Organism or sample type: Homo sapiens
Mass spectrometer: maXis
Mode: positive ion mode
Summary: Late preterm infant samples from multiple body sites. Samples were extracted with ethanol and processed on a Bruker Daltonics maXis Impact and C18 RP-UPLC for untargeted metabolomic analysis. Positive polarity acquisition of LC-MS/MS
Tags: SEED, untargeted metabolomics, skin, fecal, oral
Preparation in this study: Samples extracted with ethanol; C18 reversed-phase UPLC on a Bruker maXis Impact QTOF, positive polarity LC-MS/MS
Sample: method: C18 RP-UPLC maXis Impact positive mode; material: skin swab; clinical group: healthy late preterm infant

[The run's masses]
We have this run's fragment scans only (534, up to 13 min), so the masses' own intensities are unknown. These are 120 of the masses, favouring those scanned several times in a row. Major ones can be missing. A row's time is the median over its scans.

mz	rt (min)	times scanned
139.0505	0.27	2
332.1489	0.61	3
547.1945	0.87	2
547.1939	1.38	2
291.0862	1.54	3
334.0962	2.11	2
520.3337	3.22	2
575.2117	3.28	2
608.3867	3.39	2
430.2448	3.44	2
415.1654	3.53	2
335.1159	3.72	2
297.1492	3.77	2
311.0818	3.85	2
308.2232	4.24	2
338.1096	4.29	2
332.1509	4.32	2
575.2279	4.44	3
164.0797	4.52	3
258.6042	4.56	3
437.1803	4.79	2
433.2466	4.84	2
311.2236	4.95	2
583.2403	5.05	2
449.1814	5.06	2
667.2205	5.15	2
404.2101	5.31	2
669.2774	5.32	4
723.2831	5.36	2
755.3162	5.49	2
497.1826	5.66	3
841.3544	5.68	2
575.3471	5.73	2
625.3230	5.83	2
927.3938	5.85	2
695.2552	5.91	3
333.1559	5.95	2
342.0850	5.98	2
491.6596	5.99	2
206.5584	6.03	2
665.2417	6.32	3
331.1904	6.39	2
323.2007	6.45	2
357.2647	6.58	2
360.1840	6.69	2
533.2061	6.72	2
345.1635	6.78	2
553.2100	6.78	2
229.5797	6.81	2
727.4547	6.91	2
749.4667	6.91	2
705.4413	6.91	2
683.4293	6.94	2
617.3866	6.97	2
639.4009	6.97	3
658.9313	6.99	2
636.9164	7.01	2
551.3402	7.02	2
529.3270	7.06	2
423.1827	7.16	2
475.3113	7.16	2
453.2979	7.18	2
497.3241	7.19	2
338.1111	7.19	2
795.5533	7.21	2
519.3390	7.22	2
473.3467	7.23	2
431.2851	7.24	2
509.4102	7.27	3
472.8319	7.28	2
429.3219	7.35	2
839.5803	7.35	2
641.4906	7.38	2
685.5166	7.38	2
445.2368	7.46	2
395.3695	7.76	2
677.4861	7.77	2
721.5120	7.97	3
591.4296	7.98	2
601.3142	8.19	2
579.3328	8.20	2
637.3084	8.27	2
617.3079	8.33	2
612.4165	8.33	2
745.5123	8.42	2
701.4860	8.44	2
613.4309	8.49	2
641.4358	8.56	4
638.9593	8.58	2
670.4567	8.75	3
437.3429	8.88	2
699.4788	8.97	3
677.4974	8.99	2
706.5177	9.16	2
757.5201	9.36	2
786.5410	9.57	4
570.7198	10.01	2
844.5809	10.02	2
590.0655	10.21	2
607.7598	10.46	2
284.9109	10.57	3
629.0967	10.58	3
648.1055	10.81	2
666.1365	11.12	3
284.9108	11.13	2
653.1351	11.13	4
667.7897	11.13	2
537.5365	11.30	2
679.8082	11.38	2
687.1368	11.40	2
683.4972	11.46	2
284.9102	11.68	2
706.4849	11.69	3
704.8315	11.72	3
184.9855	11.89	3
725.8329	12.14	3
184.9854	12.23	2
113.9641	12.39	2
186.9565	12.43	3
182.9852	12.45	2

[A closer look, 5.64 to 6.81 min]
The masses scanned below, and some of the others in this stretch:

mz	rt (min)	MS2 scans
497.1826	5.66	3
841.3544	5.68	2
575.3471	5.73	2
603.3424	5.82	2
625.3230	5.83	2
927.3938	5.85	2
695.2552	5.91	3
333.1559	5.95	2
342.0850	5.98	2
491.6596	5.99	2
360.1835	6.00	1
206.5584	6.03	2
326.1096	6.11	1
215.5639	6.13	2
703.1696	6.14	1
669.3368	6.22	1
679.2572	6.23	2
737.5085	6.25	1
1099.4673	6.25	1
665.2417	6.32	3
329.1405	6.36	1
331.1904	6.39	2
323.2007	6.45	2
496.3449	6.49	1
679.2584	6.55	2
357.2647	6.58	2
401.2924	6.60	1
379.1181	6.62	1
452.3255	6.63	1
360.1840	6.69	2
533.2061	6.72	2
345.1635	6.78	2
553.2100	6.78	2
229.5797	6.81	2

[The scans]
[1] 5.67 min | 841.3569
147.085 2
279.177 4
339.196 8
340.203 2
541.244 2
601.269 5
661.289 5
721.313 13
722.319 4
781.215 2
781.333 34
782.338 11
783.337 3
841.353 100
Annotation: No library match. No confident formula. Neutral losses: C2H4O2 to 781.333, C6H12O6 to 661.289.

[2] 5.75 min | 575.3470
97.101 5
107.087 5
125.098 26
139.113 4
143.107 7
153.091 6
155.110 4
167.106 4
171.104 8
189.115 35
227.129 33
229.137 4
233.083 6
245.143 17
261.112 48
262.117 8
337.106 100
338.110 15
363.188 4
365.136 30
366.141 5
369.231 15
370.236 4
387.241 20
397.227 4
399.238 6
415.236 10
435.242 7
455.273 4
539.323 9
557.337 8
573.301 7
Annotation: Best ion formula, uncertain: C29H51O11+. This scan alone may not settle the call. Some main peaks are unassigned, so the spectrum may be mixed.

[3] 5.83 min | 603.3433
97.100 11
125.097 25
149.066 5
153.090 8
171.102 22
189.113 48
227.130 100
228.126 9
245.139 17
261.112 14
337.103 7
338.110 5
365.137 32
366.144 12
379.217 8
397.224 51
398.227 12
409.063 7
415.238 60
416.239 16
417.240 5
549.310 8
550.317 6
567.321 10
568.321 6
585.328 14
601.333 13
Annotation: Best ion formula, uncertain: C30H51O12+.

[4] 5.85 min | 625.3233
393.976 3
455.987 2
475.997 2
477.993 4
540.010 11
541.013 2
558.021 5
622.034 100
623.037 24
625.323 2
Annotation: Best ion formula, uncertain: C30H50NaO12+. This scan alone may not settle the call. Some main peaks are unassigned, so the spectrum may be mixed.

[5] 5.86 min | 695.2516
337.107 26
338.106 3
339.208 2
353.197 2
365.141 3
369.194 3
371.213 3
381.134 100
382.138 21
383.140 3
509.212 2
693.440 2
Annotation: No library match. Formula candidates: C28H43N2O18+ 0.10.

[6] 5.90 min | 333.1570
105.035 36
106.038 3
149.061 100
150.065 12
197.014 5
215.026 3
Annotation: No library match. Formula candidates: C16H21N4O4+ 0.26.

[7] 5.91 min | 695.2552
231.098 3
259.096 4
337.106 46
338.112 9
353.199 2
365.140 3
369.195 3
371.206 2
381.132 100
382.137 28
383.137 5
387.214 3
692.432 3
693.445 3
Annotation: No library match. Formula candidates: C33H43O16+ 0.51; C31H44NaO16+ 0.08. Top candidate: [M+H]+ of C33H42O16.

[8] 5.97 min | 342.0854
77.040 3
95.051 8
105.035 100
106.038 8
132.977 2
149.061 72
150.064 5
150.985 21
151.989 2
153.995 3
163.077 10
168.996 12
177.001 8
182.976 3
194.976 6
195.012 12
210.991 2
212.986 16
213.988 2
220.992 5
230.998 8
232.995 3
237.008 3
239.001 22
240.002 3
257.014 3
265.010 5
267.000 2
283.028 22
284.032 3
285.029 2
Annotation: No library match. No confident formula. By mass alone: 95.051 C6H7O+.

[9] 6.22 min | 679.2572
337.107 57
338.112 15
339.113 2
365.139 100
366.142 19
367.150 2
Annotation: Best ion formula, uncertain: C38H40NaO10+. This ion alone may not settle the call.

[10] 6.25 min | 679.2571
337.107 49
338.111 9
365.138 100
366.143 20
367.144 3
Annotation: Best ion formula, uncertain: C38H40NaO10+. This ion alone may not settle the call.

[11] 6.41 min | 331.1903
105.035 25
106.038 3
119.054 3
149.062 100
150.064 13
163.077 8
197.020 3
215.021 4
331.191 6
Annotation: [M+Na]+ of C18H28O4; best candidate, uncertain: 2-(2-heptoxyethoxy)ethyl benzoate, CCCCCCCOCCOCCOC(=O)c1ccccc1.
Candidates for C18H28O4 [M+Na]+, with the chance of each:
2-(2-heptoxyethoxy)ethyl benzoate, CCCCCCCOCCOCCOC(=O)c1ccccc1, p=0.58
other, p=0.42

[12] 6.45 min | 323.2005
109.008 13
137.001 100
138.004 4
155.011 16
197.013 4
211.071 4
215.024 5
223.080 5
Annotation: Best ion formula, uncertain: C15H32O5P+. This scan alone may not settle the call.
Candidates for C15H31O5P [M+H]+, with the chance of each:
butyl 3-dibutoxyphosphorylpropanoate, CCCCOC(=O)CCP(=O)(OCCCC)OCCCC, p=0.22
butyl 2-dibutoxyphosphorylpropanoate, CCCCOC(=O)C(C)P(=O)(OCCCC)OCCCC, p=0.04
other, p=0.74

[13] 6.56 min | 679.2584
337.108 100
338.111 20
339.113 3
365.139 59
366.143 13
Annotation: Best ion formula, uncertain: C38H40NaO10+. This ion alone may not settle the call.

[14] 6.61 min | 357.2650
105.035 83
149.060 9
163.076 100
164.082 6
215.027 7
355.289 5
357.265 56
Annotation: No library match. Formula candidates: C20H37O5+ 0.57; C21H33N4O+ 0.15. Top candidate: [M+H]+ of C20H36O5.

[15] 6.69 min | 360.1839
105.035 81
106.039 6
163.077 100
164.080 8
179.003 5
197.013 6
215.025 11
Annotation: [M+NH4]+ of C20H22O5; best candidate, uncertain: Di(propylene glycol) dibenzoate, CC(COCC(C)OC(=O)c1ccccc1)OC(=O)c1ccccc1.
Candidates for C20H22O5 [M+NH4]+, with the chance of each:
Di(propylene glycol) dibenzoate, CC(COCC(C)OC(=O)c1ccccc1)OC(=O)c1ccccc1, p=0.62
2-(2-benzoyloxypropoxy)propyl benzoate, CC(COC(=O)c1ccccc1)OCC(C)OC(=O)c1ccccc1, p=0.14
2-(1-benzoyloxypropan-2-yloxy)propyl benzoate, CC(COC(=O)c1ccccc1)OC(C)COC(=O)c1ccccc1, p=0.06
3-(3-benzoyloxypropoxy)propyl benzoate, O=C(OCCCOCCCOC(=O)c1ccccc1)c1ccccc1, p=0.04
other, p=0.14

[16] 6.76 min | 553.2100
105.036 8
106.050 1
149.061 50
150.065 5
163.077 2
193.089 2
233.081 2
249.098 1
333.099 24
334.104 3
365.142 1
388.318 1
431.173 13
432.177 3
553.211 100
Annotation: Likely formula C28H34O10 ([M+Na]+, ion C28H34NaO10+).

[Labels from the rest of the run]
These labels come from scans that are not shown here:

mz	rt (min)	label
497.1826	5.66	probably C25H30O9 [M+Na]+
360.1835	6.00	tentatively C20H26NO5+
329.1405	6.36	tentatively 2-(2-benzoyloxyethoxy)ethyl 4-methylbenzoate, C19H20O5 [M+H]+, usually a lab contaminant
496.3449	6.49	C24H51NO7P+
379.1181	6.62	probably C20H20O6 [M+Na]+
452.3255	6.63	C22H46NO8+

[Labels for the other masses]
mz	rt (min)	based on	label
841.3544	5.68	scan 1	unlabelled
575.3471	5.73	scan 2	tentatively C29H51O11+ (the spectrum may be mixed)
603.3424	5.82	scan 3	tentatively C30H51O12+
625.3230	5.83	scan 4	tentatively C30H50NaO12+ (the spectrum may be mixed)
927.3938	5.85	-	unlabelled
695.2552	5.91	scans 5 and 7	unlabelled
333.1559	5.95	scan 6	unlabelled
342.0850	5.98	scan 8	unlabelled
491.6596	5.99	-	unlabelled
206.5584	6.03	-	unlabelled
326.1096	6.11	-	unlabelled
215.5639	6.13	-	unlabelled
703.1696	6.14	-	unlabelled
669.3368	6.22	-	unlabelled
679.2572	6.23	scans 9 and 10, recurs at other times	tentatively C38H40NaO10+ (perhaps background, or a peak's tail)
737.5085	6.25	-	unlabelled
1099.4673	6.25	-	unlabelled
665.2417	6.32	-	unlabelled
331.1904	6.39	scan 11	tentatively 2-(2-heptoxyethoxy)ethyl benzoate, C18H28O4 [M+Na]+, usually a lab contaminant
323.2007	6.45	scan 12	tentatively C15H32O5P+
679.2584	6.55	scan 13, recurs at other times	tentatively C38H40NaO10+ (perhaps background, or a peak's tail)
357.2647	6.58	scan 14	unlabelled
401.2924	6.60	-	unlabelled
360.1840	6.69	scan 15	tentatively Di(propylene glycol) dibenzoate, C20H22O5 [M+NH4]+, usually a lab contaminant
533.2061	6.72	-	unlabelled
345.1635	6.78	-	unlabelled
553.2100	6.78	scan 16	probably C28H34O10 [M+Na]+
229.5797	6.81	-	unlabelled